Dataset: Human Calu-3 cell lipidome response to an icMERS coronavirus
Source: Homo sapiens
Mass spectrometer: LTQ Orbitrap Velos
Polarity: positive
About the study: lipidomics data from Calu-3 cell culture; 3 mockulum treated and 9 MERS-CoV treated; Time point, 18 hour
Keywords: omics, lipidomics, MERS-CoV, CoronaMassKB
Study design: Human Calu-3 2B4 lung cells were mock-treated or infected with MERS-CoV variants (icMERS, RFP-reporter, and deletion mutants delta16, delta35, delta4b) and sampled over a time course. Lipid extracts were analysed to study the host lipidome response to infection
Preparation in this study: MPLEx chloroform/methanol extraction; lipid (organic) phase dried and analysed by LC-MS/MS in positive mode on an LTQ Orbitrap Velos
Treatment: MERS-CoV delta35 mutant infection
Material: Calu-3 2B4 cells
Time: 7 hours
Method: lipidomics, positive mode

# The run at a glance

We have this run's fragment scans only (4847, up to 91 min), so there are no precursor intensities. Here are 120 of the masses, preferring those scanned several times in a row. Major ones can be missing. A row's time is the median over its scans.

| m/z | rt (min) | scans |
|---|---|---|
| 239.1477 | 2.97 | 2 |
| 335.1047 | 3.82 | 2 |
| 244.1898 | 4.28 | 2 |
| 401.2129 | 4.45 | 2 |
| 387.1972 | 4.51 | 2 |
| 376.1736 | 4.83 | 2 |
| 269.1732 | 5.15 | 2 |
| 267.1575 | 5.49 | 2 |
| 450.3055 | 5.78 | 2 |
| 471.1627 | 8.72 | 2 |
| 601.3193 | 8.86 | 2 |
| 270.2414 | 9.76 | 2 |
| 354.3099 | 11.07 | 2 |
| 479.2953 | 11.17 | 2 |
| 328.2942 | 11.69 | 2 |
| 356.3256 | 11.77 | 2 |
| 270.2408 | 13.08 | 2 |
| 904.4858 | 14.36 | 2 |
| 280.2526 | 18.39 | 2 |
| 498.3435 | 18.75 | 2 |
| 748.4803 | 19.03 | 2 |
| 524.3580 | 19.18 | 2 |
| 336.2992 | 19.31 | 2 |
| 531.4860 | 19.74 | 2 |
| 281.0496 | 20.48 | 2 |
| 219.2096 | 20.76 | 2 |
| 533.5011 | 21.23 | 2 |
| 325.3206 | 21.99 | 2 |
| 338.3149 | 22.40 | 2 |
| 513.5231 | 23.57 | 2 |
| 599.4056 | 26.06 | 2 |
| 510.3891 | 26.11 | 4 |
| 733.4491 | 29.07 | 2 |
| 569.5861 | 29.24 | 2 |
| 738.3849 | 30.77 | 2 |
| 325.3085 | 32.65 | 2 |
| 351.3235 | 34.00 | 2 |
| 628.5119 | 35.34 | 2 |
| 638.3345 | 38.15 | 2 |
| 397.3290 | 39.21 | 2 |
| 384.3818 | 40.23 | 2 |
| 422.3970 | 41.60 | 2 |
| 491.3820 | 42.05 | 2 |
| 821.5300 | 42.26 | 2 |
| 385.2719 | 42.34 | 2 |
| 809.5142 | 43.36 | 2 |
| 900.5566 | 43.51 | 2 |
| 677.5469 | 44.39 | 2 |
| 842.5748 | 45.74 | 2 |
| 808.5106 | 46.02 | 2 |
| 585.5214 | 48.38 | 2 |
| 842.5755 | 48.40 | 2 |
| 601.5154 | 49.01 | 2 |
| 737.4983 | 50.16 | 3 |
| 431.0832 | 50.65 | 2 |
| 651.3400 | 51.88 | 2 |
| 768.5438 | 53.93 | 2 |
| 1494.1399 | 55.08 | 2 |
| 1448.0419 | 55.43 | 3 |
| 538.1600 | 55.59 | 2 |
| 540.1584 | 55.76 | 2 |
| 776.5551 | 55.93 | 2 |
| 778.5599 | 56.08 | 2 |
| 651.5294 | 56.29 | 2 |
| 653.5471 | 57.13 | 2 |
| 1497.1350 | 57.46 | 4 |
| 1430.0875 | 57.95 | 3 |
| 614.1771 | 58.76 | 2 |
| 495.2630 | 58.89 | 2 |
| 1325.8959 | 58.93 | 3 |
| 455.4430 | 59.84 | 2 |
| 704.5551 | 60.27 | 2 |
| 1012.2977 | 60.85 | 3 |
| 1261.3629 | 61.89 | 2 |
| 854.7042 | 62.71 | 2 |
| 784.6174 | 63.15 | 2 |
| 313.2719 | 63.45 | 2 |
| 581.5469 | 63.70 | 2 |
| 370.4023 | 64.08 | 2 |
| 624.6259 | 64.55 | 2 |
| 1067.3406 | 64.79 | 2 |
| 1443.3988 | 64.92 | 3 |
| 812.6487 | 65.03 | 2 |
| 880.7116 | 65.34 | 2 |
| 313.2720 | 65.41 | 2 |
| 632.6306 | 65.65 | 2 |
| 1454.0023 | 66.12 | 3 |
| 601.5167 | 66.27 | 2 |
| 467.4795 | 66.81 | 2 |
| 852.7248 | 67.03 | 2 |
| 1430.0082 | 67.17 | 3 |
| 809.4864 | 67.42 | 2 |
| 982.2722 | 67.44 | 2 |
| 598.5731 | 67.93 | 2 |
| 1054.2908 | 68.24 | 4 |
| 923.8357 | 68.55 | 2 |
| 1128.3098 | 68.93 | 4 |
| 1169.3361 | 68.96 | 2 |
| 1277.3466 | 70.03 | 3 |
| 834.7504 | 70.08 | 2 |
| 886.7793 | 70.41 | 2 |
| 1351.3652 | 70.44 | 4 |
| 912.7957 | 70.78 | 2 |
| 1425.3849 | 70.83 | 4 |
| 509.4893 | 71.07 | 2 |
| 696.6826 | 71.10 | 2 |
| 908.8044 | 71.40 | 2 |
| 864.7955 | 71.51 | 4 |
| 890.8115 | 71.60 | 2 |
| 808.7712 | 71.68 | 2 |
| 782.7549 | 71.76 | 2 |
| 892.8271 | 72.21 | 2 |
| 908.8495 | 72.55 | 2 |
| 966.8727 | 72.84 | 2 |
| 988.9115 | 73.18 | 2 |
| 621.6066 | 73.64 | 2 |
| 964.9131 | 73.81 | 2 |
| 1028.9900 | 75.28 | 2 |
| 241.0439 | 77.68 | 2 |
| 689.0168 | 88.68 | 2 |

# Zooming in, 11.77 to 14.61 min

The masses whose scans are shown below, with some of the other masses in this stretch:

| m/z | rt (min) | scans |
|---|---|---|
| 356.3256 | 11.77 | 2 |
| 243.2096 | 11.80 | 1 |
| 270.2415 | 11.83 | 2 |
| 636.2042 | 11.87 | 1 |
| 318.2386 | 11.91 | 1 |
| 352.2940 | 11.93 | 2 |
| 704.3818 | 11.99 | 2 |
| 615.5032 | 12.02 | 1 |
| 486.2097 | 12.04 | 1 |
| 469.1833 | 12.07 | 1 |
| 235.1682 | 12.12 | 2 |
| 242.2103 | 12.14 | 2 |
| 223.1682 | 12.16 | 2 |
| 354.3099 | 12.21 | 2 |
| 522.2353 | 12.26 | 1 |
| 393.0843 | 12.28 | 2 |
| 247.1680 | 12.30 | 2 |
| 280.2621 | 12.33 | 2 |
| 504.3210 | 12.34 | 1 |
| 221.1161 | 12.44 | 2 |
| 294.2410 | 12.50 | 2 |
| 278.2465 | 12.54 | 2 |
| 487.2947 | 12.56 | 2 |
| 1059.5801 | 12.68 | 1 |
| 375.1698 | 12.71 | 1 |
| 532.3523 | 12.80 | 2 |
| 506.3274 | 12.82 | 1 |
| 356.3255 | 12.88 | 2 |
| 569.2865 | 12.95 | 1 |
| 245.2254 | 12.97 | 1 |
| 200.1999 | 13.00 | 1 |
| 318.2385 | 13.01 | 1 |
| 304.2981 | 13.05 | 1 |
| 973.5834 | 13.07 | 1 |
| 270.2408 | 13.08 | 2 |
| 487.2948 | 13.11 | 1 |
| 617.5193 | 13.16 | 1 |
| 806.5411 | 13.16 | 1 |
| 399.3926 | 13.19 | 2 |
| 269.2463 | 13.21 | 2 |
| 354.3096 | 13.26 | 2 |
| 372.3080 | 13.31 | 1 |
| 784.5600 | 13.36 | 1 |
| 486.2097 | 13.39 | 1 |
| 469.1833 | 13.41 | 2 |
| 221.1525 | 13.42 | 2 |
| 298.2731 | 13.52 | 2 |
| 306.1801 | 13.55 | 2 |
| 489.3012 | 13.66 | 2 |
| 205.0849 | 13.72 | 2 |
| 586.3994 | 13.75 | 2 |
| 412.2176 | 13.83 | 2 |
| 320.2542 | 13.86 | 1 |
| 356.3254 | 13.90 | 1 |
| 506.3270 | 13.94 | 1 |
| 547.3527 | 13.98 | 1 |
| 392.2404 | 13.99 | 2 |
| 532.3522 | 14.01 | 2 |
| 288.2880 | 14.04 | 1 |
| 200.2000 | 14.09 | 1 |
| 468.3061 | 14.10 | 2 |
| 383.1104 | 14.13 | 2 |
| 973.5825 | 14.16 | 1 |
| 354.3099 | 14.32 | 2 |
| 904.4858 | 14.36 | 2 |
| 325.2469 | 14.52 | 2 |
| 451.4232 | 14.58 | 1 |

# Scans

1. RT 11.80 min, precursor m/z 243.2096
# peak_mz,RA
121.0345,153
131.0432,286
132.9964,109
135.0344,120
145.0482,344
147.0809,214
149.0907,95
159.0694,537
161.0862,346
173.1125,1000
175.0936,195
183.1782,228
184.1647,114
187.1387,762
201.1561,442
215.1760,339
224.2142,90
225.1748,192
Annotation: The ion is C18H27+. A better scan would help confirm this. Much of the strong signal is not assigned to this ion.

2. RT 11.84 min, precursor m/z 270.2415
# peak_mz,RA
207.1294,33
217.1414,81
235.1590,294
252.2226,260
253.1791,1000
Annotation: The ion is C16H32NO2+. A better scan would help confirm this. Much of the strong signal is not assigned to this ion.

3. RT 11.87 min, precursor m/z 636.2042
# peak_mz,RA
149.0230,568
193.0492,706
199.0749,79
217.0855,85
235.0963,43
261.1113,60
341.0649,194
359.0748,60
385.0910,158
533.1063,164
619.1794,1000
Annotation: Likely formula C33H30O12 ([M+NH4]+, ion C33H34NO12+).
Assigned peaks: 619.1794: C33H31O12+ (loss of NH3); 533.1063: C28H21O11+; 385.0910: C20H17O8+; 359.0748: C18H15O8+; 341.0649: C18H13O7+; 261.1113: C15H17O4+; 235.0963: C13H15O4+; 217.0855: C13H13O3+; 199.0749: C13H11O2+; 193.0492: C10H9O4+; 149.0230: C8H5O3+

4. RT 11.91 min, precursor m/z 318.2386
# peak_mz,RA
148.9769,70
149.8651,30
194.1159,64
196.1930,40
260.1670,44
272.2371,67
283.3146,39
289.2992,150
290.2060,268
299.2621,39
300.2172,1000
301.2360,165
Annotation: The ion is C18H33NNaO2+. This ion alone may not settle the call.

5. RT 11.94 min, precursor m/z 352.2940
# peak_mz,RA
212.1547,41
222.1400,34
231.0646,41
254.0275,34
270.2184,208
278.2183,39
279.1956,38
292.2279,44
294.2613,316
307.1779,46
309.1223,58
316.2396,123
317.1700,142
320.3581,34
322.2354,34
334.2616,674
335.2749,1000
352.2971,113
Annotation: Ion formula probably C20H38N3O2+. A better scan would help confirm this. Much of the strong signal is not assigned to this ion.

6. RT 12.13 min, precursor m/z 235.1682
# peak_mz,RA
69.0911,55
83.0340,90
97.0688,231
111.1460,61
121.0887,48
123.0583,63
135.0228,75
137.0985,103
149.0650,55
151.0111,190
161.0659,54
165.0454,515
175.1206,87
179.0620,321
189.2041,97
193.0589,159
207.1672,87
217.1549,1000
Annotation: Ion formula probably C15H23O2+. Much of the strong signal is not assigned to this ion.

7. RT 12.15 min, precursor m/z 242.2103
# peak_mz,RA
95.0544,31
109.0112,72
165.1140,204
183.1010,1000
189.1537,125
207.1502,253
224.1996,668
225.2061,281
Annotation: The ion is C14H28NO2+. A better scan would help confirm this. Much of the strong signal is not assigned to this ion.

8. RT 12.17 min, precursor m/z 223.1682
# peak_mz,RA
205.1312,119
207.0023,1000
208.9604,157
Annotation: Reads as siloxane background ion. A better scan would help confirm this.

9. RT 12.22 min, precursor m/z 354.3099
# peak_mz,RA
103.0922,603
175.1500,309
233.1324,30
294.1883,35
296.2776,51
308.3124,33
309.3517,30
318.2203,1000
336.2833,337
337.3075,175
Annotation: Reads as siloxane background ion. A better scan would help confirm this.

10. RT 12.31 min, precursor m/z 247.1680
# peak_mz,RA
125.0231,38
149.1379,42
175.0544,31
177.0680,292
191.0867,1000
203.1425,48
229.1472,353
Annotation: The ion is C16H23O2+. A better scan would help confirm this. Much of the strong signal is not assigned to this ion.

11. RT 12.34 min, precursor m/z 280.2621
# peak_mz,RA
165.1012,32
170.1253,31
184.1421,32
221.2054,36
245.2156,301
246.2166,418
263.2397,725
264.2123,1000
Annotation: Ion formula probably C18H34NO+. Much of the strong signal is not assigned to this ion.

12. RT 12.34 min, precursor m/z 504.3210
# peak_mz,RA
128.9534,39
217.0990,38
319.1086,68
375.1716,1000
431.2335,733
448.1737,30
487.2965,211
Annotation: Ion formula probably C29H47NO4P+.
Assigned peaks: 487.2965: C29H44O4P+ (loss of NH3); 431.2335: C25H36O4P+ (loss of C4H11N); 375.1716: C21H28O4P+; 319.1086: C17H20O4P+
Possible structures for C29H43O4P [M+NH4]+ (probability): CC(C)(C)c1cc2c(c(C(C)(C)C)c1)OP(=O)(O)Oc1c(cc(C(C)(C)C)cc1C(C)(C)C)C2 0.47; something else 0.53

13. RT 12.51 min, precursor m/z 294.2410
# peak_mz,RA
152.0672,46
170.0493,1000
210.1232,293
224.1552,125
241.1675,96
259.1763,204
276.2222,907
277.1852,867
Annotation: Ion formula probably C18H32NO2+. Much of the strong signal is not assigned to this ion.

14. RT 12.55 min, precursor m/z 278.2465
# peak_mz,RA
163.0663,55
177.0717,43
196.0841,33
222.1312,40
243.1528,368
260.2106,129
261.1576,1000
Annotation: The ion is C18H32NO+. A better scan would help confirm this. Much of the strong signal is not assigned to this ion.

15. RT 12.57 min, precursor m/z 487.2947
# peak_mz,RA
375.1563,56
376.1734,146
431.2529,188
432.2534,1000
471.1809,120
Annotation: The ion is C29H44O4P+. A better scan would help confirm this.

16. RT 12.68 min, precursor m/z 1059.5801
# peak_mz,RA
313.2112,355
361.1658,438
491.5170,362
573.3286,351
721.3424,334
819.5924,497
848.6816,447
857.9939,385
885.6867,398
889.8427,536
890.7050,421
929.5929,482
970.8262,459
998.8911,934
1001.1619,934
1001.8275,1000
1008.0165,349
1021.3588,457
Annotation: Ion formula probably C52H87N2O20+. This ion alone may not settle the call. Much of the strong signal is not assigned to this ion.

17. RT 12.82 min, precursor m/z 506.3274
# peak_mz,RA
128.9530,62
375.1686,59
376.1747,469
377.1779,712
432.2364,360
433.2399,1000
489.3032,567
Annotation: Neutral losses: NH3 to 489.3032. Tentative formulas, best first: C29H48NO4S+, score 0.51; C23H49NNaO9+, score 0.12. If C29H48NO4S+: assigned product ions: 489.3032 C29H45O4S+, 433.2399 C25H37O4S+, 377.1779 C21H29O4S+. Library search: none.

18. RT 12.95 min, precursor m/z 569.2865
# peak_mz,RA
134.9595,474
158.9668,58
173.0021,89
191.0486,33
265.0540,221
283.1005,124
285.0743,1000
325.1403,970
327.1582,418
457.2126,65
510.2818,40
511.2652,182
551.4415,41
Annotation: Ion formula probably C36H41O6+. A better scan would help confirm this.

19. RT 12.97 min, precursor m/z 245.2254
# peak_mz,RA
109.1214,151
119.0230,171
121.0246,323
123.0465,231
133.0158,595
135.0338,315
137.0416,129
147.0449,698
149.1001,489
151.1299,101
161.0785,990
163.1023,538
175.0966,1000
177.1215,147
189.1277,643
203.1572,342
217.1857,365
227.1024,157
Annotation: Ion formula probably C18H29+. A better scan would help confirm this. Much of the strong signal is not assigned to this ion.

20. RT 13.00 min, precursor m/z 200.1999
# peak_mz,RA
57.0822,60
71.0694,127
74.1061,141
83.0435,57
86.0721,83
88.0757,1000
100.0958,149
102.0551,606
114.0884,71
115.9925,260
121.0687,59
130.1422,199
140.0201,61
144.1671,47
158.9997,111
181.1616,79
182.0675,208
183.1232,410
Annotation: Likely formula C12H25NO ([M+H]+, ion C12H26NO+). Much of the strong signal is not assigned to this ion.

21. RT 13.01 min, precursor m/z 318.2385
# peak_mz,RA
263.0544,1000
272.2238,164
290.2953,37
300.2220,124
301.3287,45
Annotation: The ion is C18H33NNaO2+. This ion alone may not settle the call. Much of the strong signal is not assigned to this ion.

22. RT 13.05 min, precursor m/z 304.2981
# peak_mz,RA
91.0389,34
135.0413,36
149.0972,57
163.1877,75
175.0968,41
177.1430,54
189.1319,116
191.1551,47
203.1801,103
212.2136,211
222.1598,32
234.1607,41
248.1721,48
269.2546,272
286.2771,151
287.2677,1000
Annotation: Ion formula probably C21H38N+.

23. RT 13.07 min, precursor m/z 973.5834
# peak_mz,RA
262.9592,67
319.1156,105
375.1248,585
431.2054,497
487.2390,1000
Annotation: Ion formula probably C58H87O8P2+. This ion alone may not settle the call.

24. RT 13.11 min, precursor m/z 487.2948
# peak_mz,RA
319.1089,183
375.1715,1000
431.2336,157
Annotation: [M+H]+ of C29H43O4P; best candidate, uncertain: CC(C)(C)c1cc2c(c(C(C)(C)C)c1)OP(=O)(O)Oc1c(cc(C(C)(C)C)cc1C(C)(C)C)C2. Class: Organic phosphoric acids and derivatives.
Assigned peaks: 431.2336: C25H36O4P+ (loss of C4H8); 375.1715: C21H28O4P+; 319.1089: C17H20O4P+
Possible structures for C29H43O4P [M+H]+ (probability): CC(C)(C)c1cc2c(c(C(C)(C)C)c1)OP(=O)(O)Oc1c(cc(C(C)(C)C)cc1C(C)(C)C)C2 0.54; CC(C)(C)c1ccc2c(C(C)(C)C)c1Cc1c(C(C)(C)C)ccc(c1C(C)(C)C)OP(=O)(O)O2 0.04; COP1(=O)Oc2c(cc(C(C)(C)C)cc2C(C)(C)C)-c2cc(C(C)(C)C)cc(C(C)(C)C)c2O1 0.04; CC(C)(C)c1cc2c(c(C(C)(C)C)c1)Cc1c(cc(C(C)(C)C)cc1C(C)(C)C)OP(=O)(O)O2 0.04; something else 0.34

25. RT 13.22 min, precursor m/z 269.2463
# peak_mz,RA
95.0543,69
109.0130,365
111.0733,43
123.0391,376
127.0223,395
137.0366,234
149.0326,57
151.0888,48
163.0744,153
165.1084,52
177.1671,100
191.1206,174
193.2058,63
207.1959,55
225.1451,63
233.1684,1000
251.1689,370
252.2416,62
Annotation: Ion formula probably C17H33O2+. A better scan would help confirm this. Much of the strong signal is not assigned to this ion.

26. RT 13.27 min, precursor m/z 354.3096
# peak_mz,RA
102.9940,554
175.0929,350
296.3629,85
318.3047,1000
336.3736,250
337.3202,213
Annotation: Reads as siloxane background ion. A better scan would help confirm this.

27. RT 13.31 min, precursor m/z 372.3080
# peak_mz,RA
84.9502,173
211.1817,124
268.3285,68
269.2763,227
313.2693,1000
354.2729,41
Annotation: Ion formula probably C21H42NO4+. A better scan would help confirm this. Much of the strong signal is not assigned to this ion.

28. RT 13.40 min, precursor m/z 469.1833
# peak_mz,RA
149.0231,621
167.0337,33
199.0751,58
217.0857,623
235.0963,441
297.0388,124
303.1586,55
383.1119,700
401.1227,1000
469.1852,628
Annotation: Ion formula probably C26H29O8+.
Assigned peaks: 469.1852: C26H29O8+ (precursor); 401.1227: C21H21O8+ (loss of C5H8); 383.1119: C21H19O7+ (loss of C5H10O); 303.1586: C18H23O4+; 297.0388: C16H9O6+; 235.0963: C13H15O4+; 217.0857: C13H13O3+; 199.0751: C13H11O2+; 149.0231: C8H5O3+

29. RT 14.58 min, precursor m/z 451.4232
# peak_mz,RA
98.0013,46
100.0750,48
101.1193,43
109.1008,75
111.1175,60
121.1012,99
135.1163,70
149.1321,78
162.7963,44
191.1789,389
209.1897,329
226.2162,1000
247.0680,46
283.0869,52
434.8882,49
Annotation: The ion is C28H55N2O2+.
Assigned peaks: 226.2162: C14H28NO+; 209.1897: C14H25O+; 191.1789: C14H23+; 149.1321: C11H17+; 135.1163: C10H15+; 121.1012: C9H13+; 111.1175: C8H15+; 109.1008: C8H13+; 100.0750: C5H10NO+

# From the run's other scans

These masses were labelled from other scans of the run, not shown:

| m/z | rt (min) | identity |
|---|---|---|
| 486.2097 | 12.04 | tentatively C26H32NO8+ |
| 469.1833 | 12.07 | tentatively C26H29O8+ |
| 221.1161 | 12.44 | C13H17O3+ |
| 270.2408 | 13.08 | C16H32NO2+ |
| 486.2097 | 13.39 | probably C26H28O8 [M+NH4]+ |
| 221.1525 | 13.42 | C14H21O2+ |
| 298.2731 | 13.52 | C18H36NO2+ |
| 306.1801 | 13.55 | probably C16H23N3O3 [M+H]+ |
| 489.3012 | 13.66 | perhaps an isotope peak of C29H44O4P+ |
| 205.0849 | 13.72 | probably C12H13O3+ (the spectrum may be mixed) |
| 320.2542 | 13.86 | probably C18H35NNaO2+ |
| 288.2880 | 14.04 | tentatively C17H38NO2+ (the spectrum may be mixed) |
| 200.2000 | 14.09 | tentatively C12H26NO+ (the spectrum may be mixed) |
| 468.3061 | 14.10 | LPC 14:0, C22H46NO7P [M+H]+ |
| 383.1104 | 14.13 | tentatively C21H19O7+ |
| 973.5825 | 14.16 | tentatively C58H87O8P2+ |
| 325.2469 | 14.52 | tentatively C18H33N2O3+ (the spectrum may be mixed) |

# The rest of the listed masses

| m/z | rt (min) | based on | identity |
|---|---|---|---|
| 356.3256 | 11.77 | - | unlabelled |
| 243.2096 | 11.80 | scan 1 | probably C18H27+ (the spectrum may be mixed) |
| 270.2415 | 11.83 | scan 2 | probably C16H32NO2+ (the spectrum may be mixed) |
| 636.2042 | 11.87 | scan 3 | probably C33H30O12 [M+NH4]+ |
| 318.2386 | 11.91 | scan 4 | probably C18H33NNaO2+ |
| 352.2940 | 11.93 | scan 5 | tentatively C20H38N3O2+ (the spectrum may be mixed) |
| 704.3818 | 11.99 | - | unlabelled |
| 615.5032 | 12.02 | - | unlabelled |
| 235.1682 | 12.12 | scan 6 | tentatively C15H23O2+ (the spectrum may be mixed) |
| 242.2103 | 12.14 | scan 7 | probably C14H28NO2+ (the spectrum may be mixed) |
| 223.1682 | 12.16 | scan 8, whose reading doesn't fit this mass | unlabelled |
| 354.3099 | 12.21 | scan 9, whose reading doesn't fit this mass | unlabelled |
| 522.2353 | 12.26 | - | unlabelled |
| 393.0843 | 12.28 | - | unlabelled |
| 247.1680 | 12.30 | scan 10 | probably C16H23O2+ (the spectrum may be mixed) |
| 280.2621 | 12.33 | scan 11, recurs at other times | tentatively C18H34NO+ (the spectrum may be mixed) (perhaps background, or a peak's tail) |
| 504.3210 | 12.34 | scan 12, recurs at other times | tentatively C29H47NO4P+ (perhaps background, or a peak's tail) |
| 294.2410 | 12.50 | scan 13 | tentatively C18H32NO2+ (the spectrum may be mixed) |
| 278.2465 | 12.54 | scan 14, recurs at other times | probably C18H32NO+ (the spectrum may be mixed) (perhaps background, or a peak's tail) |
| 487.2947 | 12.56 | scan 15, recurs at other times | probably C29H44O4P+ (perhaps background, or a peak's tail) |
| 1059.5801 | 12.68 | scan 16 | tentatively C52H87N2O20+ (the spectrum may be mixed) |
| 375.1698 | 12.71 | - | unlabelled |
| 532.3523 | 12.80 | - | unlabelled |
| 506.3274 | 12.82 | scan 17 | unlabelled |
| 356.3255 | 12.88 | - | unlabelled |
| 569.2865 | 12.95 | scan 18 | tentatively C36H41O6+ |
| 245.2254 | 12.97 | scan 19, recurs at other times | tentatively C18H29+ (the spectrum may be mixed) (perhaps background, or a peak's tail) |
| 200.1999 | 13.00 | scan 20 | probably C12H25NO [M+H]+ (the spectrum may be mixed) |
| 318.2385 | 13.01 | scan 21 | probably C18H33NNaO2+ (the spectrum may be mixed) |
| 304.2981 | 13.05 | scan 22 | tentatively C21H38N+ |
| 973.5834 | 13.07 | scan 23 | tentatively C58H87O8P2+ |
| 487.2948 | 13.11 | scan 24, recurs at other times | tentatively CC(C)(C)c1cc2c(c(C(C)(C)C)c1)OP(=O)(O)Oc1c(cc(C(C)(C)C)cc1C(C)(C)C)C2, C29H43O4P [M+H]+, usually a lab contaminant (perhaps background, or a peak's tail) |
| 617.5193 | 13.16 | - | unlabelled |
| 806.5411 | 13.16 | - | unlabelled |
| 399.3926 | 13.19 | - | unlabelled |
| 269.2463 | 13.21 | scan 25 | tentatively C17H33O2+ (the spectrum may be mixed) |
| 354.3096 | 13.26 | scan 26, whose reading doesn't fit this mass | unlabelled |
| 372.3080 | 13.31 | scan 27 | tentatively C21H42NO4+ (the spectrum may be mixed) |
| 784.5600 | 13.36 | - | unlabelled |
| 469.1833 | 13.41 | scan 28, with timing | probably [M+H]+ of the molecule that gives 486.2097 (C26H28O8) |
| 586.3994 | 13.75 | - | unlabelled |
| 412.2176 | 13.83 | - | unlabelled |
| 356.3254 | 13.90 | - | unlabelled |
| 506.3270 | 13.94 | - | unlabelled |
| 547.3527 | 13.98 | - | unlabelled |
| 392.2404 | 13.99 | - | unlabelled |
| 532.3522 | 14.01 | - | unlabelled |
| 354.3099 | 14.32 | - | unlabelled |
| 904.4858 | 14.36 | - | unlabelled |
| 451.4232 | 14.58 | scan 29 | C28H55N2O2+ |

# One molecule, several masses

- At 13.39 min, 2 masses probably come from one molecule, C26H28O8: 486.2097 [M+NH4]+ and 469.1833 [M+H]+.